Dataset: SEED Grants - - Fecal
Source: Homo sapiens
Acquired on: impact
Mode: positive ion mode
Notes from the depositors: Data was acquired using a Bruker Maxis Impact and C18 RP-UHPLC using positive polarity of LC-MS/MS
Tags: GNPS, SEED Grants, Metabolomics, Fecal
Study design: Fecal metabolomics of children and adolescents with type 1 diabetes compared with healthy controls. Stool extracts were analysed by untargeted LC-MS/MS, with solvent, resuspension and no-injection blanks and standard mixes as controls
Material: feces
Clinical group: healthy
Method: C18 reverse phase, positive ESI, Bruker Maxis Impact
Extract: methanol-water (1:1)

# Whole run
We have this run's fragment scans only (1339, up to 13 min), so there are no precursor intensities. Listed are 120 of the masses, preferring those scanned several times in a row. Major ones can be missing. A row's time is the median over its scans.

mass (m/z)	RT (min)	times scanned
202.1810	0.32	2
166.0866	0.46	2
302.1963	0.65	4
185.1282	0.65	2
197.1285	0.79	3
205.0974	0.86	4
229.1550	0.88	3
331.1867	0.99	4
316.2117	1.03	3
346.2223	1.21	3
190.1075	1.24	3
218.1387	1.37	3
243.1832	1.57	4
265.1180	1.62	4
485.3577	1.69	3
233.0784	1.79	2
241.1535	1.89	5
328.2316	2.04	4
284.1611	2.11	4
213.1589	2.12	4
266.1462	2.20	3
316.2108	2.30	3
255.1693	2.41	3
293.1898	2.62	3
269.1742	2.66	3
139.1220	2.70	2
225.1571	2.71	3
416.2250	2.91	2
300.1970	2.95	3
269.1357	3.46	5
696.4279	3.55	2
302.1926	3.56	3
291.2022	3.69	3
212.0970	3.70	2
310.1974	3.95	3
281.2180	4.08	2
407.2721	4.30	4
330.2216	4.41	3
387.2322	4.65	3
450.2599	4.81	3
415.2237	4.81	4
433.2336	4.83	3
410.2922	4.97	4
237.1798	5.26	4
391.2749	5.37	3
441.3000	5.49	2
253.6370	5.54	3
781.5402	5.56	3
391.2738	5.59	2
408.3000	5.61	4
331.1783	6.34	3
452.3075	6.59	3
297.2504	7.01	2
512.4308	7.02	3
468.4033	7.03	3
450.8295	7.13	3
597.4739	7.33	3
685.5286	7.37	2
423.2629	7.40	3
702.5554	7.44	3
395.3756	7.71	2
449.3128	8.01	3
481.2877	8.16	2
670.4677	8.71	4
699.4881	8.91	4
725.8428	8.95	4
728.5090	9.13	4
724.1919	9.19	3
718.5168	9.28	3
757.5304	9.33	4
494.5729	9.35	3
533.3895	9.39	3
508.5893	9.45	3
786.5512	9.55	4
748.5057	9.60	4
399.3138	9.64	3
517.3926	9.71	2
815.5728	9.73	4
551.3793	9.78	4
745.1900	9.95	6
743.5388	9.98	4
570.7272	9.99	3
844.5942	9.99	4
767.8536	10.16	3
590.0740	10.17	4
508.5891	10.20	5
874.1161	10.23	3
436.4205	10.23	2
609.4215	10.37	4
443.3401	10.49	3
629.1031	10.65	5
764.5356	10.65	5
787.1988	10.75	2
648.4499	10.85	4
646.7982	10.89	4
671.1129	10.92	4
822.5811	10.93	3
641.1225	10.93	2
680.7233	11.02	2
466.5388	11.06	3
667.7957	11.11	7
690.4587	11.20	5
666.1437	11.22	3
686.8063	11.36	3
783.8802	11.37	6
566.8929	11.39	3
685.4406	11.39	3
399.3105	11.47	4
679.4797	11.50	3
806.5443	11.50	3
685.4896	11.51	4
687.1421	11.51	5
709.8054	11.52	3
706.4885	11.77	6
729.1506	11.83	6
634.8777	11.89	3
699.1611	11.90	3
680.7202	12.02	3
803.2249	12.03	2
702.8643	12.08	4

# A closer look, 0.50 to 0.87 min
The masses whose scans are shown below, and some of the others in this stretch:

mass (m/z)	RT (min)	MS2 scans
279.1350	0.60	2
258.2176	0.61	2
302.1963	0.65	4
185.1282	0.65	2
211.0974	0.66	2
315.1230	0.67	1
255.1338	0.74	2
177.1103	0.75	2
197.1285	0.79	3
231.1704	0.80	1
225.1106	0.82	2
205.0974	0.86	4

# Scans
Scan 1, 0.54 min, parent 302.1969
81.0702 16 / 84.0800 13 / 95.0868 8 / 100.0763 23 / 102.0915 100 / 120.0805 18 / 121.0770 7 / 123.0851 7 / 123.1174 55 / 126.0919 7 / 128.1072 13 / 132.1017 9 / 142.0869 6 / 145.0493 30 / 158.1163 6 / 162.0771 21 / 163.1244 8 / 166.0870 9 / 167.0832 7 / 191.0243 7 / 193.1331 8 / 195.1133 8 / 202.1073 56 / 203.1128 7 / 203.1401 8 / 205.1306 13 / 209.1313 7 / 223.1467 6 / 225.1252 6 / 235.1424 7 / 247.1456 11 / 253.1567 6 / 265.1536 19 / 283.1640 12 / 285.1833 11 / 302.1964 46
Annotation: Likely formula C15H27NO5 ([M+H]+, ion C15H28NO5+). This scan alone may not settle the call.
Candidates for C15H27NO5 [M+H]+, with the chance of each: 42% CC1(C)CC(O)CC(C)(C)N1CCOC(=O)CCC(=O)O | 58% not listed
Peak assignments: 302.1964: C15H28NO5+ precursor | 203.1401: C14H19O+ | 202.1073: C9H16NO4+ (loss of C6H12O) | 166.0870: C9H12NO2+ | 162.0771: C6H12NO4+ (loss of C9H16O) | 158.1163: C8H16NO2+ (loss of C7H12O3) | 145.0493: C6H9O4+ (loss of C9H19NO) | 142.0869: C7H12NO2+ (loss of C8H16O3) | 132.1017: C6H14NO2+ (loss of C9H14O3) | 128.1072: C7H14NO+ (loss of C8H14O4) | 126.0919: C7H12NO+ (loss of C8H16O4) | 123.1174: C9H15+ (loss of C6H13NO5) | 120.0805: C8H10N+ | 102.0915: C5H12NO+ | 100.0763: C5H10NO+ | 95.0868: C7H11+ | 84.0800: C5H10N+ | 81.0702: C6H9+

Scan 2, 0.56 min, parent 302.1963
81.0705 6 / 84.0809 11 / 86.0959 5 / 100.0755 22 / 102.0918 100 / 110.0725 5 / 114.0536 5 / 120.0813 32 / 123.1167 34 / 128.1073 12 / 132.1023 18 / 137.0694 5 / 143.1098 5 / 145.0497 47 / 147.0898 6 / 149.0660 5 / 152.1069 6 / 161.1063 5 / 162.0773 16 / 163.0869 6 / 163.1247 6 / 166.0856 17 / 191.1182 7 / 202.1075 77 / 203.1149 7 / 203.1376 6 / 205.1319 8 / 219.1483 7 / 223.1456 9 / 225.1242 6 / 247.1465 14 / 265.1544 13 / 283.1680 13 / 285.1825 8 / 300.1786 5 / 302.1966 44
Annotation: Likely formula C15H27NO5 ([M+H]+, ion C15H28NO5+). This scan alone may not settle the call.
Candidates for C15H27NO5 [M+H]+, with the chance of each: 42% CC1(C)CC(O)CC(C)(C)N1CCOC(=O)CCC(=O)O | 58% not listed
Peak assignments: 302.1966: C15H28NO5+ precursor | 202.1075: C9H16NO4+ (loss of C6H12O) | 166.0856: C9H12NO2+ | 162.0773: C6H12NO4+ (loss of C9H16O) | 152.1069: C9H14NO+ (loss of C6H14O4) | 145.0497: C6H9O4+ (loss of C9H19NO) | 132.1023: C6H14NO2+ (loss of C9H14O3) | 128.1073: C7H14NO+ (loss of C8H14O4) | 123.1167: C9H15+ (loss of C6H13NO5) | 120.0813: C8H10N+ | 114.0536: C5H8NO2+ (loss of C10H20O3) | 102.0918: C5H12NO+ | 100.0755: C5H10NO+ | 86.0959: C5H12N+ | 84.0809: C5H10N+ | 81.0705: C6H9+

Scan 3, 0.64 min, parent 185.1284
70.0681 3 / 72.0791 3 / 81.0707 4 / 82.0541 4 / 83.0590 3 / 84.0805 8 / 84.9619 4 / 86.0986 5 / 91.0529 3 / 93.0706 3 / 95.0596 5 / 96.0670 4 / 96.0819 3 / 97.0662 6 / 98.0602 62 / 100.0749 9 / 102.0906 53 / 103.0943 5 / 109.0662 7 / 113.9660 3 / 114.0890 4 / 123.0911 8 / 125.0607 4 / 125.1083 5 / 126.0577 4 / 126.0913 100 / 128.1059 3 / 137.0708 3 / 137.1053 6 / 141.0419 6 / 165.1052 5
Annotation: Tentative composition C9H17N2O2+.
Candidates for C9H16N2O2 [M+H]+, with the chance of each: 24% N-[3-(2-oxopyrrolidin-1-yl)propyl]acetamide, CC(=O)NCCCN1CCCC1=O | 76% not listed
Peak assignments: 137.1053: C8H13N2+ (loss of CH4O2) | 126.0913: C7H12NO+ (loss of C2H5NO) | 125.1083: C7H13N2+ (loss of C2H4O2) | 125.0607: C7H9O2+ (loss of C2H8N2) | 123.0911: C7H11N2+ (loss of C2H6O2) | 109.0662: C7H9O+ (loss of C2H8N2O) | 102.0906: C5H12NO+ (loss of C4H5NO) | 100.0749: C5H10NO+ (loss of C4H7NO) | 98.0602: C5H8NO+ (loss of C4H9NO) | 97.0662: C6H9O+ (loss of C3H8N2O) | 95.0596: C5H7N2+ (loss of C4H10O2) | 84.0805: C5H10N+ (loss of C4H7NO2)

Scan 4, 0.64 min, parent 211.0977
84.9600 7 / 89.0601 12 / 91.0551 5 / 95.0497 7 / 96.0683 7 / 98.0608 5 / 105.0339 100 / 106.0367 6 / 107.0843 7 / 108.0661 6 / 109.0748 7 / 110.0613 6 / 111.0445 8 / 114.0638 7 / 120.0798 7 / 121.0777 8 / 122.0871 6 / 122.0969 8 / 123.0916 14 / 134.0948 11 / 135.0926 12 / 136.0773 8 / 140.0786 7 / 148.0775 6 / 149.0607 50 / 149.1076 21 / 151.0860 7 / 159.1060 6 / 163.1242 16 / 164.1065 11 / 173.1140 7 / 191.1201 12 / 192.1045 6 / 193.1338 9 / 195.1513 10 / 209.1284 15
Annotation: Tentative composition C11H15O4+.
Candidates for C11H14O4 [M+H]+, with the chance of each: 31% 2-(2-Hydroxyethoxy)ethyl benzoate, O=C(OCCOCCO)c1ccccc1 | 69% not listed
Peak assignments: 149.0607: C9H9O2+ (loss of C2H6O2) | 111.0445: C6H7O2+ (loss of C5H8O2) | 107.0843: C8H11+ (loss of C3H4O4) | 105.0339: C7H5O+ (loss of C4H10O3) | 95.0497: C6H7O+ (loss of C5H8O3) | 91.0551: C7H7+ (loss of C4H8O4) | 89.0601: C4H9O2+ (loss of C7H6O2)

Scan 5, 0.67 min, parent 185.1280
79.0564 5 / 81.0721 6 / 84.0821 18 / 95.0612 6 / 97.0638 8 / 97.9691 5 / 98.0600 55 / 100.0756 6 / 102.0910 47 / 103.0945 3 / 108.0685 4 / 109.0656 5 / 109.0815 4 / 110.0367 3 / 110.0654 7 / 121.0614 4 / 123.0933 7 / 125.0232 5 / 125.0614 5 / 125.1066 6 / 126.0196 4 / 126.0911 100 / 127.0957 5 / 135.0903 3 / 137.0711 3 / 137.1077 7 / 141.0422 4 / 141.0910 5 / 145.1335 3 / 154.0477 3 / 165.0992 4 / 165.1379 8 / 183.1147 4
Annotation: Tentatively N-[3-(2-oxopyrrolidin-1-yl)propyl]acetamide, CC(=O)NCCCN1CCCC1=O (C9H16N2O2, [M+H]+).
Candidates for C9H16N2O2 [M+H]+, with the chance of each: 50% N-[3-(2-oxopyrrolidin-1-yl)propyl]acetamide, CC(=O)NCCCN1CCCC1=O | 50% not listed
Peak assignments: 141.0910: C8H13O2+ (loss of CH4N2) | 137.1077: C8H13N2+ (loss of CH4O2) | 126.0911: C7H12NO+ (loss of C2H5NO) | 125.1066: C7H13N2+ (loss of C2H4O2) | 123.0933: C7H11N2+ (loss of C2H6O2) | 109.0656: C7H9O+ (loss of C2H8N2O) | 102.0910: C5H12NO+ (loss of C4H5NO) | 100.0756: C5H10NO+ (loss of C4H7NO) | 98.0600: C5H8NO+ (loss of C4H9NO) | 97.0638: C6H9O+ (loss of C3H8N2O) | 95.0612: C5H7N2+ (loss of C4H10O2) | 84.0821: C5H10N+ (loss of C4H7NO2)

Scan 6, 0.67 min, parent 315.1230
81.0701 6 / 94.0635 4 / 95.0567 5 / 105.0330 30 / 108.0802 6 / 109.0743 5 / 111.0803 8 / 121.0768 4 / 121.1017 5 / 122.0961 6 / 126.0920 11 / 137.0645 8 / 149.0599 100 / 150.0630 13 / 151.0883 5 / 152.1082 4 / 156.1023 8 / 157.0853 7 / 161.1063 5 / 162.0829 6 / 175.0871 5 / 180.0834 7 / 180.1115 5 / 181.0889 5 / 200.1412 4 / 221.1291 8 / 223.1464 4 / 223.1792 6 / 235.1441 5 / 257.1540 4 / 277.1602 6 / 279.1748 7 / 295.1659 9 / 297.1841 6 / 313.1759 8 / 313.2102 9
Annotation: Tentatively Diethylene glycol dibenzoate, O=C(OCCOCCOC(=O)c1ccccc1)c1ccccc1 (C18H18O5, [M+H]+).
Candidates for C18H18O5 [M+H]+, with the chance of each: 63% Diethylene glycol dibenzoate, O=C(OCCOCCOC(=O)c1ccccc1)c1ccccc1 | 37% not listed
Peak assignments: 157.0853: C8H13O3+ (loss of C10H6O2) | 149.0599: C9H9O2+ (loss of C9H10O3) | 121.1017: C9H13+ (loss of C9H6O5) | 111.0803: C7H11O+ | 105.0330: C7H5O+ | 81.0701: C6H9+

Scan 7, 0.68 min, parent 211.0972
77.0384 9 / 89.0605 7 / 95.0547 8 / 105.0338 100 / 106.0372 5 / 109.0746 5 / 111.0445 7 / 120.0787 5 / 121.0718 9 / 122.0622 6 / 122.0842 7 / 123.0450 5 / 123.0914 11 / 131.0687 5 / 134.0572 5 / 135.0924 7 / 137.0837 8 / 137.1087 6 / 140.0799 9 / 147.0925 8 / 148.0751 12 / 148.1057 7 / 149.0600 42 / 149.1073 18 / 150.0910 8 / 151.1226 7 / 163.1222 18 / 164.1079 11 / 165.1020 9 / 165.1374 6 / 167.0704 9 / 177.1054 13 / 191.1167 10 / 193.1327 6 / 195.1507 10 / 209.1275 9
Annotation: Tentative composition C11H15O4+.
Candidates for C11H14O4 [M+H]+, with the chance of each: 31% 2-(2-Hydroxyethoxy)ethyl benzoate, O=C(OCCOCCO)c1ccccc1 | 7% 2,4-dihydroxybutyl benzoate, O=C(OCC(O)CCO)c1ccccc1 | 6% 2,3-dihydroxybutyl benzoate, CC(O)C(O)COC(=O)c1ccccc1 | 6% (2-hydroxy-3-methoxypropyl) benzoate, COCC(O)COC(=O)c1ccccc1 | 50% not listed
Peak assignments: 167.0704: C9H11O3+ (loss of C2H4O) | 149.0600: C9H9O2+ (loss of C2H6O2) | 131.0687: C6H11O3+ (loss of C5H4O) | 123.0450: C7H7O2+ (loss of C4H8O2) | 111.0445: C6H7O2+ (loss of C5H8O2) | 105.0338: C7H5O+ (loss of C4H10O3) | 89.0605: C4H9O2+ (loss of C7H6O2) | 77.0384: C6H5+ (loss of C5H10O4)

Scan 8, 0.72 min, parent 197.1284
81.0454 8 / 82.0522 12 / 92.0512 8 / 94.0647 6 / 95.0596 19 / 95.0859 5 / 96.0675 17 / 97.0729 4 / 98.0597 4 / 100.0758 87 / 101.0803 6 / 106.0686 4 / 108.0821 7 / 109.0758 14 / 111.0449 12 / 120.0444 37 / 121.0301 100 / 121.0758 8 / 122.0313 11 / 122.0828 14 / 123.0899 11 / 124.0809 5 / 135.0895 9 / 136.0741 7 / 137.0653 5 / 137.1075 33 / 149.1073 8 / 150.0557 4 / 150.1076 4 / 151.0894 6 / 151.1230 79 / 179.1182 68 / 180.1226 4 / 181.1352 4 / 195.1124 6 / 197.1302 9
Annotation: Likely formula C10H16N2O2 ([M+H]+, ion C10H17N2O2+).
Peak assignments: 197.1302: C10H17N2O2+ precursor | 179.1182: C10H15N2O+ (loss of H2O) | 151.1230: C9H15N2+ (loss of CH2O2) | 149.1073: C9H13N2+ (loss of CH4O2) | 137.1075: C8H13N2+ (loss of C2H4O2) | 136.0741: C8H10NO+ (loss of C2H7NO) | 135.0895: C8H11N2+ (loss of C2H6O2) | 123.0899: C7H11N2+ (loss of C3H6O2) | 121.0758: C7H9N2+ (loss of C3H8O2) | 120.0444: C7H6NO+ | 111.0449: C6H7O2+ (loss of C4H10N2) | 109.0758: C6H9N2+ (loss of C4H8O2) | 108.0821: C7H10N+ (loss of C3H7NO2) | 100.0758: C5H10NO+ (loss of C5H7NO) | 95.0859: C7H11+ (loss of C3H6N2O2) | 95.0596: C5H7N2+ (loss of C5H10O2) | 94.0647: C6H8N+ (loss of C4H9NO2) | 92.0512: C6H6N+ (loss of C4H11NO2) | 81.0454: C4H5N2+ (loss of C6H12O2)

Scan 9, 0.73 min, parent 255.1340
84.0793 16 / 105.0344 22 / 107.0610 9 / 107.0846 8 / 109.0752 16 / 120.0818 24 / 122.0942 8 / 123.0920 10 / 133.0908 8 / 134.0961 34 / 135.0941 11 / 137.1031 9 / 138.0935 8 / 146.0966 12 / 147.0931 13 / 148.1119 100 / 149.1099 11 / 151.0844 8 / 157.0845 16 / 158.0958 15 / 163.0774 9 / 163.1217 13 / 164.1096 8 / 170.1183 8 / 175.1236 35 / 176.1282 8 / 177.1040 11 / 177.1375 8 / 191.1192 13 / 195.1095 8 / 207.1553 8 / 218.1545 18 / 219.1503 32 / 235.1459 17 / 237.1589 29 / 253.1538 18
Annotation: Tentative composition C12H19N2O4+.
Candidates for C12H18N2O4 [M+H]+, with the chance of each: 45% pyrraline, NC(CCCCn1c(C=O)ccc1CO)C(=O)O | 55% not listed
Peak assignments: 191.1192: C11H15N2O+ (loss of CH2O2 + H2O) | 177.1375: C11H17N2+ (loss of CH2O4) | 175.1236: C11H15N2+ (loss of CH4O4) | 170.1183: C9H16NO2+ (loss of C3H3NO2) | 163.1217: C10H15N2+ (loss of C2H4O4) | 158.0958: C11H12N+ | 157.0845: C8H13O3+ (loss of C4H6N2O) | 148.1119: C10H14N+ (loss of C2H5NO4) | 147.0931: C9H11N2+ (loss of C3H8O4) | 146.0966: C10H12N+ (loss of C2H7NO4) | 134.0961: C9H12N+ (loss of C3H7NO4) | 123.0920: C7H11N2+ (loss of C5H8O4) | 120.0818: C8H10N+ (loss of C4H9NO4) | 109.0752: C6H9N2+ (loss of C6H10O4) | 107.0846: C8H11+ (loss of C4H8N2O4) | 107.0610: C6H7N2+ (loss of C6H12O4) | 105.0344: C7H5O+ (loss of C5H14N2O3) | 84.0793: C5H10N+ (loss of C7H9NO4)

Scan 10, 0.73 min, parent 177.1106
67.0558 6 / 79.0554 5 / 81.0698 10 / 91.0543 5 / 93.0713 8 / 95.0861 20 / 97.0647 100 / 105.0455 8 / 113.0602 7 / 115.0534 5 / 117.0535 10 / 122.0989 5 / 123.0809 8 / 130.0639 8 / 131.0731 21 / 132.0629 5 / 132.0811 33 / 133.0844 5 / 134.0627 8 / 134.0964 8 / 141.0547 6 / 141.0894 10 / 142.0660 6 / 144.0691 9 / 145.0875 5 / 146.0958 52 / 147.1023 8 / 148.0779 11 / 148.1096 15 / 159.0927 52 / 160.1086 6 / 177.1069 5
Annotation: Tentative composition C8H17O4+. This scan alone may not settle the call. Some main peaks are unassigned, so the spectrum may be mixed.

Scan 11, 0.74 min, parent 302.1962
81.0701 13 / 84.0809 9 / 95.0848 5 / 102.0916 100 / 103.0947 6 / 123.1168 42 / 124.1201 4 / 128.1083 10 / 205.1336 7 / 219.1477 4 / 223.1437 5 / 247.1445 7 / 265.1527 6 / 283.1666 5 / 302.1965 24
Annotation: Tentatively CC1(C)CC(OC(=O)CCC(=O)O)CC(C)(C)N1CCO (C15H27NO5, [M+H]+).
Candidates for C15H27NO5 [M+H]+, with the chance of each: 62% CC1(C)CC(OC(=O)CCC(=O)O)CC(C)(C)N1CCO | 5% CC1(C)CC(O)CC(C)(C)N1CCOC(=O)CCC(=O)O | 4% CCON1C(C)(C)CC(OC(=O)CCC(=O)O)CC1(C)C | 3% CC(O)N1C(C)(C)CC(OC(=O)CCC(=O)O)CC1(C)C | 26% not listed
Peak assignments: 302.1965: C15H28NO5+ precursor | 128.1083: C7H14NO+ (loss of C8H14O4) | 123.1168: C9H15+ (loss of C6H13NO5) | 102.0916: C5H12NO+ | 95.0848: C7H11+ | 84.0809: C5H10N+ | 81.0701: C6H9+

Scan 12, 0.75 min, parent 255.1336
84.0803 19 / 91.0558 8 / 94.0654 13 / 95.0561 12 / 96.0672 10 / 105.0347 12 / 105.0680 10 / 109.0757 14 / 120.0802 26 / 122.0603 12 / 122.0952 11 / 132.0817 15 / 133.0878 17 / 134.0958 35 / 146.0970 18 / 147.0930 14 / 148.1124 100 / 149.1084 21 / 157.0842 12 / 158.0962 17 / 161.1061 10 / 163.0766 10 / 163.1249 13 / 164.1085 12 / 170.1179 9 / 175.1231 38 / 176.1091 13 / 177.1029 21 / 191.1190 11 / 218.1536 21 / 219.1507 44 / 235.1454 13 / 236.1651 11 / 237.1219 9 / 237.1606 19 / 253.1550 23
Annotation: Tentative composition C12H19N2O4+.
Candidates for C12H18N2O4 [M+H]+, with the chance of each: 34% pyrraline, NC(CCCCn1c(C=O)ccc1CO)C(=O)O | 66% not listed
Peak assignments: 237.1219: C12H17N2O3+ (loss of H2O) | 191.1190: C11H15N2O+ (loss of CH2O2 + H2O) | 177.1029: C10H13N2O+ (loss of C2H6O3) | 175.1231: C11H15N2+ (loss of CH4O4) | 170.1179: C9H16NO2+ (loss of C3H3NO2) | 164.1085: C10H14NO+ (loss of C2H5NO3) | 163.0766: C10H11O2+ (loss of C2H8N2O2) | 161.1061: C10H13N2+ (loss of C2H6O4) | 158.0962: C11H12N+ | 157.0842: C8H13O3+ (loss of C4H6N2O) | 149.1084: C9H13N2+ (loss of C3H6O4) | 148.1124: C10H14N+ (loss of C2H5NO4) | 147.0930: C9H11N2+ (loss of C3H8O4) | 146.0970: C10H12N+ (loss of C2H7NO4) | 134.0958: C9H12N+ (loss of C3H7NO4) | 132.0817: C9H10N+ (loss of C3H9NO4) | 122.0952: C8H12N+ (loss of C4H7NO4) | 122.0603: C7H8NO+ (loss of C5H11NO3) | 120.0802: C8H10N+ (loss of C4H9NO4) | 109.0757: C6H9N2+ (loss of C6H10O4) | 105.0680: C8H9+ (loss of C4H10N2O4) | 105.0347: C7H5O+ (loss of C5H14N2O3) | 94.0654: C6H8N+ (loss of C6H11NO4) | 91.0558: C7H7+ (loss of C5H12N2O4) | 84.0803: C5H10N+ (loss of C7H9NO4)

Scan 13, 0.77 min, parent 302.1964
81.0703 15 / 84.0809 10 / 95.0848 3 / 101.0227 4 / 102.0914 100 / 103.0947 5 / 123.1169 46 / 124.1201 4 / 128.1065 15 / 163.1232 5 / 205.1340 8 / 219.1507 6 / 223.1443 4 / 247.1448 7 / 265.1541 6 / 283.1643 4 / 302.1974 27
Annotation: Tentatively CC1(C)CC(OC(=O)CCC(=O)O)CC(C)(C)N1CCO (C15H27NO5, [M+H]+).
Candidates for C15H27NO5 [M+H]+, with the chance of each: 62% CC1(C)CC(OC(=O)CCC(=O)O)CC(C)(C)N1CCO | 5% CC1(C)CC(O)CC(C)(C)N1CCOC(=O)CCC(=O)O | 4% CCON1C(C)(C)CC(OC(=O)CCC(=O)O)CC1(C)C | 3% CC(O)N1C(C)(C)CC(OC(=O)CCC(=O)O)CC1(C)C | 26% not listed
Peak assignments: 302.1974: C15H28NO5+ precursor | 128.1065: C7H14NO+ (loss of C8H14O4) | 123.1169: C9H15+ (loss of C6H13NO5) | 102.0914: C5H12NO+ | 84.0809: C5H10N+ | 81.0703: C6H9+

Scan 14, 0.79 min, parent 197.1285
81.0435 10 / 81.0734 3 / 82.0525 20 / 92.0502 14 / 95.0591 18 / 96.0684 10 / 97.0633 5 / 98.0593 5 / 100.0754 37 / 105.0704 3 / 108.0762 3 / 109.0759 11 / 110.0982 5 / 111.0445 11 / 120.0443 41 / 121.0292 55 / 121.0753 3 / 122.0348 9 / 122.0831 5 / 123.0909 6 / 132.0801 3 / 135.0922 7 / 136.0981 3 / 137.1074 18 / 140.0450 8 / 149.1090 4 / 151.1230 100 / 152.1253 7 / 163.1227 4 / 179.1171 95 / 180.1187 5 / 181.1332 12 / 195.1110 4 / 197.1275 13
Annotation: Likely formula C10H16N2O2 ([M+H]+, ion C10H17N2O2+).
Candidates for C10H16N2O2 [M+H]+, with the chance of each: 45% 7-(1H-imidazol-5-yl)heptanoic acid, O=C(O)CCCCCCc1cnc[nH]1 | 55% not listed
Peak assignments: 197.1275: C10H17N2O2+ precursor | 179.1171: C10H15N2O+ (loss of H2O) | 151.1230: C9H15N2+ (loss of CH2O2) | 137.1074: C8H13N2+ (loss of C2H4O2) | 135.0922: C8H11N2+ (loss of C2H6O2) | 123.0909: C7H11N2+ (loss of C3H6O2) | 120.0443: C7H6NO+ | 111.0445: C6H7O2+ (loss of C4H10N2) | 109.0759: C6H9N2+ (loss of C4H8O2) | 100.0754: C5H10NO+ (loss of C5H7NO) | 98.0593: C5H8NO+ (loss of C5H9NO) | 95.0591: C5H7N2+ (loss of C5H10O2) | 92.0502: C6H6N+ (loss of C4H11NO2) | 81.0435: C4H5N2+ (loss of C6H12O2)

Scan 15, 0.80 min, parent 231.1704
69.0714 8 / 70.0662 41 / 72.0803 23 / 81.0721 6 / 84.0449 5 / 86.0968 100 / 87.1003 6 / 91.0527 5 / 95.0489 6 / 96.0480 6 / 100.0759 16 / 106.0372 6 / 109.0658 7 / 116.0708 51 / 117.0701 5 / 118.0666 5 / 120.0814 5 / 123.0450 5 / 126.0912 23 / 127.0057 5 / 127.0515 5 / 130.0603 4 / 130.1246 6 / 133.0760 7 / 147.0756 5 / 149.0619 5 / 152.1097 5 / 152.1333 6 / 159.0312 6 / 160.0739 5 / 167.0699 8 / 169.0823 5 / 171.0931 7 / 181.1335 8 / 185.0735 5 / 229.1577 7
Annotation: Likely formula C11H22N2O3 ([M+H]+, ion C11H23N2O3+).
Peak assignments: 181.1335: C10H17N2O+ | 147.0756: C5H11N2O3+ (loss of C6H12) | 133.0760: C8H9N2+ | 127.0515: C5H7N2O2+ | 126.0912: C7H12NO+ (loss of C4H11NO2) | 123.0450: C7H7O2+ | 120.0814: C8H10N+ | 118.0666: C8H8N+ | 117.0701: C9H9+ | 116.0708: C5H10NO2+ (loss of C6H13NO) | 109.0658: C7H9O+ | 100.0759: C5H10NO+ (loss of C6H13NO2) | 95.0489: C6H7O+ | 91.0527: C7H7+ | 86.0968: C5H12N+ (loss of C6H11NO3) | 84.0449: C4H6NO+ (loss of C7H17NO2) | 72.0803: C4H10N+ (loss of C7H13NO3) | 70.0662: C4H8N+ (loss of C7H15NO3) | 69.0714: C5H9+ (loss of C6H14N2O3)

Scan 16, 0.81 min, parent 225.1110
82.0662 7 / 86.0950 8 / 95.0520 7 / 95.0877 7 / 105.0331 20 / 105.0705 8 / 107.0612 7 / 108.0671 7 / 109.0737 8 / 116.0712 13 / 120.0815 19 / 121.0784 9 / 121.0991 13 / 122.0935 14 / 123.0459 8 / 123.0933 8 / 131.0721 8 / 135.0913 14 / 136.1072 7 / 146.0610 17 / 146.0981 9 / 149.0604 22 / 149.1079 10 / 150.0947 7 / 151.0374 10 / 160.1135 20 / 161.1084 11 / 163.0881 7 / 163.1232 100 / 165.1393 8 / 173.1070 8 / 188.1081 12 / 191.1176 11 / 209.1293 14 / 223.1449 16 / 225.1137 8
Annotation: Small ions: 123.0933 C7H11N2+, 116.0712 C5H10NO2+, 86.0950 C5H12N+, 82.0662 C5H8N+.

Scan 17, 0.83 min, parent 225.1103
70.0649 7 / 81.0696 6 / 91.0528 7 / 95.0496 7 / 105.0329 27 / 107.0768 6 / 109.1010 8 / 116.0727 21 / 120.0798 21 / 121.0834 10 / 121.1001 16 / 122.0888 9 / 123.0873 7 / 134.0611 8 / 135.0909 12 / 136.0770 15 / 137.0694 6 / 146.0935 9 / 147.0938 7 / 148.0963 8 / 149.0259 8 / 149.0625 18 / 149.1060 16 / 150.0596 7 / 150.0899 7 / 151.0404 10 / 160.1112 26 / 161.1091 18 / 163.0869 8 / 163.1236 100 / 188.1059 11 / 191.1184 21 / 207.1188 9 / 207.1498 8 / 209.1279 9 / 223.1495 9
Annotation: Small ions: 148.0963 C6H14NO3+, 70.0649 C4H8N+.

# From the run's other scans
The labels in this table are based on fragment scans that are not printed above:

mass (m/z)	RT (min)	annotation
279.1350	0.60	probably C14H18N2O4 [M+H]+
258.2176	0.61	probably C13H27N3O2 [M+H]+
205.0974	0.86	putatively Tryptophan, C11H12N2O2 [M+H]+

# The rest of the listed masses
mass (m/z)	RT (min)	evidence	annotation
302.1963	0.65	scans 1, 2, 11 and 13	tentatively CC1(C)CC(OC(=O)CCC(=O)O)CC(C)(C)N1CCO, C15H27NO5 [M+H]+, usually a lab contaminant
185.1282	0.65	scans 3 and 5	tentatively N-[3-(2-oxopyrrolidin-1-yl)propyl]acetamide, C9H16N2O2 [M+H]+
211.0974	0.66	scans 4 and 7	tentatively C11H15O4+
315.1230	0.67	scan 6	tentatively Diethylene glycol dibenzoate, C18H18O5 [M+H]+, usually a lab contaminant
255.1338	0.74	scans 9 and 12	tentatively C12H19N2O4+
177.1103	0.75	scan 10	tentatively C8H17O4+ (the spectrum may be mixed)
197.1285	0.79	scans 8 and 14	probably C10H16N2O2 [M+H]+
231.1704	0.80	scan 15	probably C11H22N2O3 [M+H]+
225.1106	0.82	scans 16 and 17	not assigned